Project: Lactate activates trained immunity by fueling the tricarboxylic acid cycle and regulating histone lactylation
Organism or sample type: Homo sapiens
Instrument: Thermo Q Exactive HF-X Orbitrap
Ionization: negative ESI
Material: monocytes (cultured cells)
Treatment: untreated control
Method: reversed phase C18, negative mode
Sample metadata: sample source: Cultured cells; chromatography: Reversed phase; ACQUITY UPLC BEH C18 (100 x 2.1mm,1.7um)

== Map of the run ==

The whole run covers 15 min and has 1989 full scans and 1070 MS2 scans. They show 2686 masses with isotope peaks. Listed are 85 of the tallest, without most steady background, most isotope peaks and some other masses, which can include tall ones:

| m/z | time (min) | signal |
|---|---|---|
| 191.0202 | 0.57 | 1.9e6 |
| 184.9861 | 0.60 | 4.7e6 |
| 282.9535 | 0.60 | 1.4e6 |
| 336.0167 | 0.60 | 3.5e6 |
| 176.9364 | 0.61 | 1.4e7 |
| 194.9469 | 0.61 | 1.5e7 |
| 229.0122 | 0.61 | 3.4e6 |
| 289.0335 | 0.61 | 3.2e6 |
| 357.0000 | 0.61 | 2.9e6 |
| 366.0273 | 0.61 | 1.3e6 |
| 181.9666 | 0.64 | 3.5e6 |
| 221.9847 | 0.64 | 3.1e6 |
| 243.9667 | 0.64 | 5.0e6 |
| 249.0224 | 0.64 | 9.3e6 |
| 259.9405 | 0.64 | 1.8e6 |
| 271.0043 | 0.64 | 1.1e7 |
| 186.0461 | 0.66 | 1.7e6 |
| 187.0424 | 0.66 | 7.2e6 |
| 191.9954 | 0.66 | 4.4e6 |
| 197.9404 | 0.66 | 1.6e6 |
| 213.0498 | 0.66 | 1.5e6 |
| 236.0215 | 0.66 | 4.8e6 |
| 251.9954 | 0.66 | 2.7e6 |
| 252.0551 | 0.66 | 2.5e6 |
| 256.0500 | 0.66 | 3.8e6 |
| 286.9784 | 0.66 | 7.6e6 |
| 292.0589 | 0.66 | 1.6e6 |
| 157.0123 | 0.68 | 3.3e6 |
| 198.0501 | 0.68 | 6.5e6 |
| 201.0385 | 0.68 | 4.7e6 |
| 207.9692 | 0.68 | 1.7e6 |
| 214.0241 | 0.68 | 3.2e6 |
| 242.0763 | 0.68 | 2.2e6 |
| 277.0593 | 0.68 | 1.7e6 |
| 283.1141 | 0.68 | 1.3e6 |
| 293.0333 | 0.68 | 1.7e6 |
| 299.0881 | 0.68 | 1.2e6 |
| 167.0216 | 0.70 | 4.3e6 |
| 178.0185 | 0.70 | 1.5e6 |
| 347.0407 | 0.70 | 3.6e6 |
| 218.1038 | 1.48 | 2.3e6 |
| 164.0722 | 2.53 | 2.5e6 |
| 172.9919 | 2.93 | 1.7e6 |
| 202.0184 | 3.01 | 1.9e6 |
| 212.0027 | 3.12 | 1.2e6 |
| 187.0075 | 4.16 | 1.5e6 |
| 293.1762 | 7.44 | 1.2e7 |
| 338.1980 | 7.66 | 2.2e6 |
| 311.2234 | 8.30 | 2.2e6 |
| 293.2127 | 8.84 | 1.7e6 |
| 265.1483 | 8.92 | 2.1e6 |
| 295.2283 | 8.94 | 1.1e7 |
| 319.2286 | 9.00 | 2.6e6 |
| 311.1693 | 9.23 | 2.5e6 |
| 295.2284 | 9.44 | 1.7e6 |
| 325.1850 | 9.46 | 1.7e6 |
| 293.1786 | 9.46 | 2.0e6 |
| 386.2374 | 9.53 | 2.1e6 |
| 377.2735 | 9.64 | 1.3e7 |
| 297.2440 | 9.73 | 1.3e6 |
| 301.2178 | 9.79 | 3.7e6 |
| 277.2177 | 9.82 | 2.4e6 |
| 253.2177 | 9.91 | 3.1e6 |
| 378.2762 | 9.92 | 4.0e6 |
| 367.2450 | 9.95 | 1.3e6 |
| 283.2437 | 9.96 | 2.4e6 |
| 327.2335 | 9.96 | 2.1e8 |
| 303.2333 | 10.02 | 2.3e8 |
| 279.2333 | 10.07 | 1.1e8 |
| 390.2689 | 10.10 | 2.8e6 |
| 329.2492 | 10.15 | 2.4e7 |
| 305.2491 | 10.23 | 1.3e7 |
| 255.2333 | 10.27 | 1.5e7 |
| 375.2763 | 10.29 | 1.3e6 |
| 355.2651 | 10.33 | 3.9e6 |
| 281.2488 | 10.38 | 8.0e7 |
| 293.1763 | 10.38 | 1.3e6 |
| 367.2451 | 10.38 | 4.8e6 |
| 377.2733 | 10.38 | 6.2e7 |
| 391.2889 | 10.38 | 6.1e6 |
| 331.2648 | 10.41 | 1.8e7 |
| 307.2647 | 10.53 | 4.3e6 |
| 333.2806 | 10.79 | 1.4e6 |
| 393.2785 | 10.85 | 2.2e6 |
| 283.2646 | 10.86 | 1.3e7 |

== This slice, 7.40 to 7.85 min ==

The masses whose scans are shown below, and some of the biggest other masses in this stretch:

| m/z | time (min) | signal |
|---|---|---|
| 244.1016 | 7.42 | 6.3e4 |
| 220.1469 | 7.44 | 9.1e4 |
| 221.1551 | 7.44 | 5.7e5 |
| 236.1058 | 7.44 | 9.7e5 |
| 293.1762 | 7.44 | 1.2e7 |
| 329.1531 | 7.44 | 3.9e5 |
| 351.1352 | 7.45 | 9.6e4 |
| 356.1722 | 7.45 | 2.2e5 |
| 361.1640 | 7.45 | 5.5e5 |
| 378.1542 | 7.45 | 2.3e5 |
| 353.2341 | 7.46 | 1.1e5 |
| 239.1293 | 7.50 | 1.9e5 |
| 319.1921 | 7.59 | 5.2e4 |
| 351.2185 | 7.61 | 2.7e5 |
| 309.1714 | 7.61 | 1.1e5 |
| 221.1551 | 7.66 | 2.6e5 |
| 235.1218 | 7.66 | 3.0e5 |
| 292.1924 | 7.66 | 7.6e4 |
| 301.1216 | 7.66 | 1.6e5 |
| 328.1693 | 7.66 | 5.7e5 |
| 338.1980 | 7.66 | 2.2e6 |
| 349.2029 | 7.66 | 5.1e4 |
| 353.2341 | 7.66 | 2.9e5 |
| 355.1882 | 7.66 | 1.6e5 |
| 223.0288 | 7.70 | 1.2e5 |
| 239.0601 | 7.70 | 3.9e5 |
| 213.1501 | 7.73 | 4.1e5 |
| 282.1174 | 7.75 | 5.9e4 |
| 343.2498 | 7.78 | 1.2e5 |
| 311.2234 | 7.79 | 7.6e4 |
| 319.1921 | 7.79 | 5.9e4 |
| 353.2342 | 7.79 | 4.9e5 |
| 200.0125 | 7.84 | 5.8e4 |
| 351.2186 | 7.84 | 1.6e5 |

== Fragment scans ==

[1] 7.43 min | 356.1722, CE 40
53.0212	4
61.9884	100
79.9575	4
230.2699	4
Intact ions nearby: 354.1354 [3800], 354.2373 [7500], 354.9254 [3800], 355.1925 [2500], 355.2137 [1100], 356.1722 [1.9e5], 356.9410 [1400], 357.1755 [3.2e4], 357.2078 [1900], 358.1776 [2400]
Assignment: Ion formula probably C17H26NO7-.

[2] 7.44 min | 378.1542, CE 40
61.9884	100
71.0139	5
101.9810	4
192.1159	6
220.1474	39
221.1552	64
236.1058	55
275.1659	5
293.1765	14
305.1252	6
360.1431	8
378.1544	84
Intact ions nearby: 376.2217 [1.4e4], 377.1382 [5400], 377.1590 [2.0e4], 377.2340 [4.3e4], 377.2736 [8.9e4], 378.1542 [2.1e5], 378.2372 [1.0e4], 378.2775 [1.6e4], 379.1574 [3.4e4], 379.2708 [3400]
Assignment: Ion formula probably C17H25NNaO7-. Another ion of the same compound would help confirm this.
Annotated peaks:
  71.0139: C3H3O2-
  220.1474: C14H20O2-•
  221.1552: C14H21O2- (C3H4NNaO5 lost)
  360.1431: C17H23NNaO6- (H2O lost)
  378.1544: C17H25NNaO7- (precursor)

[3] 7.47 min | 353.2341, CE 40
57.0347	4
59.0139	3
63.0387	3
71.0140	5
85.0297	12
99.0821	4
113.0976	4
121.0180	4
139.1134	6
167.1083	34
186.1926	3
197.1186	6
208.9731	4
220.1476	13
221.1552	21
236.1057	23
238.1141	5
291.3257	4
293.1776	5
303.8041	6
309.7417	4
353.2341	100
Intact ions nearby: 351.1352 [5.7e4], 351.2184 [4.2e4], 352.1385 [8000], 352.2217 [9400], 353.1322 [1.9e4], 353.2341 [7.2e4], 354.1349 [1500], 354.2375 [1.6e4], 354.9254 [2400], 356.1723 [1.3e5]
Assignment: Ion formula probably C20H33O5-.
Annotated peaks:
  57.0347: C3H5O-
  59.0139: C2H3O2-
  71.0140: C3H3O2-
  85.0297: C4H5O2-
  99.0821: C6H11O-
  113.0976: C7H13O-
  139.1134: C9H15O-
  167.1083: C10H15O2- (C10H18O3 lost)
  197.1186: C11H17O3- (C9H16O2 lost)
  220.1476: C14H20O2-•
  221.1552: C14H21O2- (C6H12O3 lost)
  236.1057: C13H16O4-•
  293.1776: C17H25O4- (C3H8O lost)
  353.2341: C20H33O5- (precursor)

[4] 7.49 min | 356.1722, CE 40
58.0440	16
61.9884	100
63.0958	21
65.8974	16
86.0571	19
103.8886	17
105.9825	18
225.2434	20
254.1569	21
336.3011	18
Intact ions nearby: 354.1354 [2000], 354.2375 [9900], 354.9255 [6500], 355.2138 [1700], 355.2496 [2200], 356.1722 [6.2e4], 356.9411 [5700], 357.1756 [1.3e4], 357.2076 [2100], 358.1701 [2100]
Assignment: Ion formula probably C17H26NO7-. This scan alone may not settle the call. Some main peaks are unassigned, so the spectrum may be mixed.

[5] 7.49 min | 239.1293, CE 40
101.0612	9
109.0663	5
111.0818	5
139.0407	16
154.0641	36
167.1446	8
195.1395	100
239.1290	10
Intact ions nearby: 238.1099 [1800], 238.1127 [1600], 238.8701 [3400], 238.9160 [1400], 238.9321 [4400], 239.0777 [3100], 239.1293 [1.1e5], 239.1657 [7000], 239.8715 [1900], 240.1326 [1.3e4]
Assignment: Ion C13H19O4-, likely [M-H]- of C13H20O4; structure open.
Structure candidates for C13H20O4 [M-H]-, most likely first:
  CC(C)CC(=O)C1=C(O)C(CC(C)C)OC1=O, p=7%
  CC(C)(C)C(=O)C1(O)OC(=O)C=C1C(C)(C)C (in silico), p=7%
  not listed, p=86%
Annotated peaks:
  101.0612: C5H9O2- (C8H10O2 lost)
  109.0663: C7H9O- (C6H10O3 lost)
  111.0818: C7H11O- (C6H8O3 lost)
  139.0407: C7H7O3- (C6H12O lost)
  154.0641: C8H10O3-•
  167.1446: C11H19O- (C2O3 lost)
  195.1395: C12H19O2- (CO2 lost)
  239.1290: C13H19O4- (precursor)

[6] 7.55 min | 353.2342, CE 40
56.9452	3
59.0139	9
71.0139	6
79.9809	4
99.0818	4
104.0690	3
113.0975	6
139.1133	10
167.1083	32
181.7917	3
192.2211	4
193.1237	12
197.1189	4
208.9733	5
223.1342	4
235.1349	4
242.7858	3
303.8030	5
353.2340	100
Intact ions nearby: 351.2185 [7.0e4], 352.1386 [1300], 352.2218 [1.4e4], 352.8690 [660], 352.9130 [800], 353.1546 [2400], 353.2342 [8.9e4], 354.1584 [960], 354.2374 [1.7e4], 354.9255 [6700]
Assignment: Tentatively the lipid FA 20:3;O3 (C20H34O5, [M-H]-).
Annotated peaks:
  59.0139: C2H3O2-
  71.0139: C3H3O2-
  99.0818: C6H11O-
  113.0975: C7H13O-
  139.1133: C9H15O-
  167.1083: C10H15O2- (C10H18O3 lost)
  193.1237: C12H17O2- (C8H16O3 lost)
  197.1189: C11H17O3- (C9H16O2 lost)
  223.1342: C13H19O3- (C7H14O2 lost)
  235.1349: C14H19O3- (C6H14O2 lost)
  353.2340: C20H33O5- (precursor)

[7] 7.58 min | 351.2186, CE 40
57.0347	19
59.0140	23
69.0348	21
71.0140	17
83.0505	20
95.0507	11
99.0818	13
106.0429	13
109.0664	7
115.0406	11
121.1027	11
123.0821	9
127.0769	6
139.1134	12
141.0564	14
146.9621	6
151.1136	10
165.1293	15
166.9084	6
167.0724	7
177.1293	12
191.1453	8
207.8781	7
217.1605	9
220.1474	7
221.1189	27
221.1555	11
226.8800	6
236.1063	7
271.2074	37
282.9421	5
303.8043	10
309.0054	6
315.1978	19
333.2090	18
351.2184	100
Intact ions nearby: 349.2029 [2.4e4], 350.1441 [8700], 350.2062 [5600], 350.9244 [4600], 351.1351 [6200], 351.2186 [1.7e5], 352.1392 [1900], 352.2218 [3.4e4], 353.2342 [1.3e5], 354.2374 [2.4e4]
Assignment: Ion C20H31O5-, likely [M-H]- of C20H32O5; structure open. Likely class: Fatty Acyls.
Annotated peaks:
  57.0347: C3H5O-
  59.0140: C2H3O2-
  69.0348: C4H5O-
  71.0140: C3H3O2-
  83.0505: C5H7O-
  95.0507: C6H7O-
  99.0818: C6H11O-
  106.0429: C7H6O-•
  109.0664: C7H9O-
  115.0406: C5H7O3-
  121.1027: C9H13-
  123.0821: C8H11O-
  127.0769: C7H11O2-
  139.1134: C9H15O-
  141.0564: C7H9O3-
  151.1136: C10H15O-
  165.1293: C11H17O- (C9H14O4 lost)
  167.0724: C9H11O3- (C11H20O2 lost)
  177.1293: C12H17O- (C8H14O4 lost)
  191.1453: C13H19O- (C7H12O4 lost)
  217.1605: C15H21O- (C5H10O4 lost)
  220.1474: C14H20O2-•
  221.1189: C13H17O3- (C7H14O2 lost)
  221.1555: C14H21O2- (C6H10O3 lost)
  236.1063: C13H16O4-•
  271.2074: C19H27O- (CH4O4 lost)
  315.1978: C20H27O3- (2 H2O lost)
  333.2090: C20H29O4- (H2O lost)
  351.2184: C20H31O5- (precursor)

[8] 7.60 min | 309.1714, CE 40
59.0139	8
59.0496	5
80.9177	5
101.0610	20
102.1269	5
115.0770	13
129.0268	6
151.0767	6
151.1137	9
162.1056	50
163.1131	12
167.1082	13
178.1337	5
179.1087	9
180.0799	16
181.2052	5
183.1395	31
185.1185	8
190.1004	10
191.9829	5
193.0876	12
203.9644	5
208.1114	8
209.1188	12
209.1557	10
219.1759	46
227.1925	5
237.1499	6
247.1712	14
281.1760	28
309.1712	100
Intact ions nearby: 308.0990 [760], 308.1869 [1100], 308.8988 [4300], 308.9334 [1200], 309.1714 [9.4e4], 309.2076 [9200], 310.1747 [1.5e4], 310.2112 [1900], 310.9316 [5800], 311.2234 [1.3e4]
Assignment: The ion is C17H25O5-.
Annotated peaks:
  59.0139: C2H3O2-
  59.0496: C3H7O-
  101.0610: C5H9O2-
  115.0770: C6H11O2- (C11H14O3 lost)
  151.0767: C9H11O2- (C8H14O3 lost)
  151.1137: C10H15O- (C7H10O4 lost)
  162.1056: C11H14O-•
  163.1131: C11H15O- (C6H10O4 lost)
  167.1082: C10H15O2- (C7H10O3 lost)
  179.1087: C11H15O2- (C6H10O3 lost)
  180.0799: C10H12O3-•
  183.1395: C11H19O2- (C6H6O3 lost)
  185.1185: C10H17O3- (C7H8O2 lost)
  190.1004: C12H14O2-•
  193.0876: C11H13O3- (C6H12O2 lost)
  208.1114: C12H16O3-•
  209.1188: C12H17O3- (C5H8O2 lost)
  209.1557: C13H21O2- (C4H4O3 lost)
  219.1759: C15H23O- (C2H2O4 lost)
  237.1499: C14H21O3- (C3H4O2 lost)
  247.1712: C16H23O2- (CH2O3 lost)
  281.1760: C16H25O4- (CO lost)
  309.1712: C17H25O5- (precursor)

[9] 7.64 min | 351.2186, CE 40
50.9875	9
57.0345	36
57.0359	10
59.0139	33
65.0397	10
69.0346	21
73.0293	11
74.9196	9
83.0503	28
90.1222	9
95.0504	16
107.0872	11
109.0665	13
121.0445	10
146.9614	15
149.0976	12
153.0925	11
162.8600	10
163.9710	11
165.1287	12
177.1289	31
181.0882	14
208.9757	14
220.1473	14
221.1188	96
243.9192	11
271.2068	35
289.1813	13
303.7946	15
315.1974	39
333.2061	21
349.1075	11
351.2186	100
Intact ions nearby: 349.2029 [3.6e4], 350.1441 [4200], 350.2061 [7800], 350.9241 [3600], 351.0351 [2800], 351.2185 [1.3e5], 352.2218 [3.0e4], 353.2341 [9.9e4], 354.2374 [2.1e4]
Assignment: Ion C20H31O5-, likely [M-H]- of C20H32O5; structure open.
Structure candidates for C20H32O5 [M-H]-, most likely first:
  8-epi-8-F3t-IsoP, CCC=CCC1C(O)CC(O)C1C=CC(O)CC=CCCCC(=O)O, p=8%
  11-acetyl-12-formyl-8-hydroxyheptadeca-5,9-dienoic acid, CCCCCC(C=O)C(C=CC(O)CC=CCCCC(=O)O)C(C)=O, p=6%
  Thromboxane A2, CCCCCC(O)C=CC1OC2CC(O2)C1CC=CCCCC(=O)O, p=6%
  PGF3alpha (LMFA03010138), CCC=CCC(O)C=CC1C(O)CC(O)C1CC=CCCCC(=O)O, p=4%
  not listed, p=76%
Annotated peaks:
  57.0345: C3H5O-
  59.0139: C2H3O2-
  65.0397: C5H5-
  69.0346: C4H5O-
  73.0293: C3H5O2-
  83.0503: C5H7O-
  95.0504: C6H7O-
  107.0872: C8H11-
  109.0665: C7H9O-
  149.0976: C10H13O-
  153.0925: C9H13O2- (C11H18O3 lost)
  165.1287: C11H17O- (C9H14O4 lost)
  177.1289: C12H17O- (C8H14O4 lost)
  181.0882: C10H13O3- (C10H18O2 lost)
  220.1473: C14H20O2-•
  221.1188: C13H17O3- (C7H14O2 lost)
  271.2068: C19H27O- (CH4O4 lost)
  289.1813: C18H25O3- (C2H6O2 lost)
  315.1974: C20H27O3- (2 H2O lost)
  351.2186: C20H31O5- (precursor)

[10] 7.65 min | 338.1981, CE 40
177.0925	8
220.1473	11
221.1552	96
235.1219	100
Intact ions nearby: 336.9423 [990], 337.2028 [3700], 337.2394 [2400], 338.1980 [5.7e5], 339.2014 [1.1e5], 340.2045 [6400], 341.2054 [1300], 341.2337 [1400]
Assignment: The ion is best explained as C18H28NO5-.
Annotated peaks:
  177.0925: C11H13O2- (C7H15NO3 lost)
  220.1473: C14H20O2-•
  221.1552: C14H21O2- (C4H7NO3 lost)
  235.1219: C13H17NO3-•

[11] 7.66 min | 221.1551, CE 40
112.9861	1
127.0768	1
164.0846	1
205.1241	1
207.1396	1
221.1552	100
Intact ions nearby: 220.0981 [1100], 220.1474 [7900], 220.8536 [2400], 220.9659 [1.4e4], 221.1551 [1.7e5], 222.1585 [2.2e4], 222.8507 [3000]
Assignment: Appears at about the same time as scan 10, which has this ion among its fragments, so it may be a piece broken off in the ion source. Going by this scan only: Ion formula probably C14H21O2-. Likely class: Benzene and substituted derivatives.
Annotated peaks:
  127.0768: C7H11O2- (C7H10 lost)
  164.0846: C10H12O2-•
  205.1241: C13H17O2- (CH4 lost)
  207.1396: C13H19O2- (CH2 lost)
  221.1552: C14H21O2- (precursor)

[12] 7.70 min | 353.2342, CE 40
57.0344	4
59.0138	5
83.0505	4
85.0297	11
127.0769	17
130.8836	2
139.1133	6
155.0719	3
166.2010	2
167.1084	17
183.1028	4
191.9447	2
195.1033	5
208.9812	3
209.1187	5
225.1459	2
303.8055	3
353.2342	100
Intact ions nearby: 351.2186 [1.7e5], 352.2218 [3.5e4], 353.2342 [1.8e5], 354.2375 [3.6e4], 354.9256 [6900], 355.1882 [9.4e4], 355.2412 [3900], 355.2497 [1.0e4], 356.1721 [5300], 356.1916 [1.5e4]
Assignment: Tentatively the lipid FA 20:3;O3 (C20H34O5, [M-H]-).
Annotated peaks:
  57.0344: C3H5O-
  59.0138: C2H3O2-
  83.0505: C5H7O-
  85.0297: C4H5O2-
  127.0769: C7H11O2-
  139.1133: C9H15O-
  155.0719: C8H11O3- (C12H22O2 lost)
  167.1084: C10H15O2- (C10H18O3 lost)
  183.1028: C10H15O3- (C10H18O2 lost)
  195.1033: C11H15O3- (C9H18O2 lost)
  209.1187: C12H17O3- (C8H16O2 lost)
  353.2342: C20H33O5- (precursor)

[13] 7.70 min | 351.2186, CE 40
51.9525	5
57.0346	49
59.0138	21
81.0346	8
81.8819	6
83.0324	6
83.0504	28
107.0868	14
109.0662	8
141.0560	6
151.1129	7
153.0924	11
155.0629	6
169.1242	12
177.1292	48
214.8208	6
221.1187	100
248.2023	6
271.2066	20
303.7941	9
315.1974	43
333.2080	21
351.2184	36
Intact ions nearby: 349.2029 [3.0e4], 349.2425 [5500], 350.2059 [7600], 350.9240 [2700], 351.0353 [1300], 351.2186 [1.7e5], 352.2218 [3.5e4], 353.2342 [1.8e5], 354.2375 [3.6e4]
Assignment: Ion C20H31O5-, likely [M-H]- of C20H32O5; structure open. Likely class: Fatty Acyls.
Annotated peaks:
  57.0346: C3H5O-
  59.0138: C2H3O2-
  81.0346: C5H5O-
  83.0504: C5H7O-
  107.0868: C8H11-
  109.0662: C7H9O-
  141.0560: C7H9O3-
  151.1129: C10H15O-
  153.0924: C9H13O2- (C11H18O3 lost)
  169.1242: C10H17O2- (C10H14O3 lost)
  177.1292: C12H17O- (C8H14O4 lost)
  221.1187: C13H17O3- (C7H14O2 lost)
  271.2066: C19H27O- (CH4O4 lost)
  315.1974: C20H27O3- (2 H2O lost)
  333.2080: C20H29O4- (H2O lost)
  351.2184: C20H31O5- (precursor)

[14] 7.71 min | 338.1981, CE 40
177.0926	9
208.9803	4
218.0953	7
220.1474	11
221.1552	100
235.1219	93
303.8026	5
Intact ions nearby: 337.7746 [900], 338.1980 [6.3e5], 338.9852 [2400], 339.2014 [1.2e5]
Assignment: Ranked ion formulas (unconfirmed): C18H28NO5-, score 0.88. The first would be C18H29NO5 as [M-H]-. Under C18H28NO5-: assigned product ions: 221.1552 C14H21O2-, 177.0926 C11H13O2-. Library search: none.

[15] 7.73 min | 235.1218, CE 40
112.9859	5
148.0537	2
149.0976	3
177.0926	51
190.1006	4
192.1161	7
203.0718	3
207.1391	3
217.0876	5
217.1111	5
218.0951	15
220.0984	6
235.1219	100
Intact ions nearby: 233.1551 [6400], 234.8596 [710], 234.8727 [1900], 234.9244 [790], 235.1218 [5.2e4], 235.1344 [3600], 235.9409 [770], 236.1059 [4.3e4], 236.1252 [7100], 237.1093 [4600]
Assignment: Elutes with scan 10, whose fragments include this mass, so it may be a piece broken off in the ion source. From this scan alone: Neutral losses: NH3 to 218.0951, HNCO to 192.1161. No formula scored well. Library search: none.

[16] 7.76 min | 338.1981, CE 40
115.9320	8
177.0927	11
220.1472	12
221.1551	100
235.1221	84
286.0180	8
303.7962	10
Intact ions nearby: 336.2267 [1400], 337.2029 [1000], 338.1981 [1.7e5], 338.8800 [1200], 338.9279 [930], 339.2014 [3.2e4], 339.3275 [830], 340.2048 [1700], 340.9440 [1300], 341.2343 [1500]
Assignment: Best formula C18H29NO5 as [M-H]-; not identified further.
Annotated peaks:
  177.0927: C11H13O2- (C7H15NO3 lost)
  220.1472: C14H20O2-•
  221.1551: C14H21O2- (C4H7NO3 lost)
  235.1221: C13H17NO3-•

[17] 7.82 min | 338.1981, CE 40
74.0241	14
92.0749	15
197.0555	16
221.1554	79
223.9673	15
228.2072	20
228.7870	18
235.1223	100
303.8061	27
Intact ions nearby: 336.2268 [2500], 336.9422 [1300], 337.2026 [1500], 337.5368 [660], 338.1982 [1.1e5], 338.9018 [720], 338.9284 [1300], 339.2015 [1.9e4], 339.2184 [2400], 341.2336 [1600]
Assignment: Ranked ion formulas (unconfirmed): C18H28NO5-, score 0.71. The first would be C18H29NO5 as [M-H]-. Under C18H28NO5-: assigned ions: 221.1554 C14H21O2-, 74.0241 C2H4NO2-. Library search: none.

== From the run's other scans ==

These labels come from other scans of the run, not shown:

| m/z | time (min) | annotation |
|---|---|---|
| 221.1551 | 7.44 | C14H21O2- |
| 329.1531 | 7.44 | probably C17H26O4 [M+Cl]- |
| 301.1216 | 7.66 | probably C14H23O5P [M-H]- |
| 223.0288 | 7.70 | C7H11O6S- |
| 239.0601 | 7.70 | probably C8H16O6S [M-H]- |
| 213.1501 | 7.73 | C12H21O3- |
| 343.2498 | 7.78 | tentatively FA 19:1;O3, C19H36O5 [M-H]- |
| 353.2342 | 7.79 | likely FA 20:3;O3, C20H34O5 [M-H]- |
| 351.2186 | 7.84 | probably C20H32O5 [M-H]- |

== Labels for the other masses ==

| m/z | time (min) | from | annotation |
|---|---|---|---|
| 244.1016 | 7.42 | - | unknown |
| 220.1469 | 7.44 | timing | probably an in-source fragment of the molecule that gives 378.1542 (tentatively C17H25NNaO7-) |
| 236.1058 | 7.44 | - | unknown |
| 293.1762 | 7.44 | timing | probably [M-H]- of the molecule that gives 329.1531 (C17H26O4) |
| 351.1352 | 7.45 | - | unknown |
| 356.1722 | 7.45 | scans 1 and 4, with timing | probably [M+NO3]- of the molecule that gives 329.1531 (C17H26O4) |
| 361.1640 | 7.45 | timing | probably [M-H+HCOONa]- of the molecule that gives 329.1531 (C17H26O4) |
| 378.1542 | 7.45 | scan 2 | tentatively C17H25NNaO7- |
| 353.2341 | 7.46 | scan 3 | tentatively C20H33O5- |
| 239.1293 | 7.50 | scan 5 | probably C13H20O4 [M-H]- |
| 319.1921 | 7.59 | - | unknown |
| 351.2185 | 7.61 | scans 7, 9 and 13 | probably C20H32O5 [M-H]- |
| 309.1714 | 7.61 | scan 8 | C17H25O5- |
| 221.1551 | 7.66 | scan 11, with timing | C14H21O2-, probably an in-source fragment of the molecule that gives 338.1980 (C18H29NO5) |
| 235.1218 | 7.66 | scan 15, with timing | probably an in-source fragment of the molecule that gives 338.1980 (C18H29NO5) |
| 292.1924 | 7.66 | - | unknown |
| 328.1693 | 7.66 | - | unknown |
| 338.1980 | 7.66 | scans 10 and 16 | probably C18H29NO5 [M-H]- |
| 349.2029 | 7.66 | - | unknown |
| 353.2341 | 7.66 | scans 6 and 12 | tentatively FA 20:3;O3, C20H34O5 [M-H]- |
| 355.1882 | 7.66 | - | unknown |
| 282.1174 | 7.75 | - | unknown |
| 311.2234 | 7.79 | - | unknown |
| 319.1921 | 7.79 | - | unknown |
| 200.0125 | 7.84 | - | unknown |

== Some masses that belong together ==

- At 7.44 min, 4 masses probably come from one molecule, C17H26O4: 329.1531 [M+Cl]-, 293.1762 [M-H]-, 356.1722 [M+NO3]- and 361.1640 [M-H+HCOONa]-.
- At 7.66 min, 3 masses probably come from one molecule, C18H29NO5: 338.1980 [M-H]-, 221.1551 fragment and 235.1218 fragment.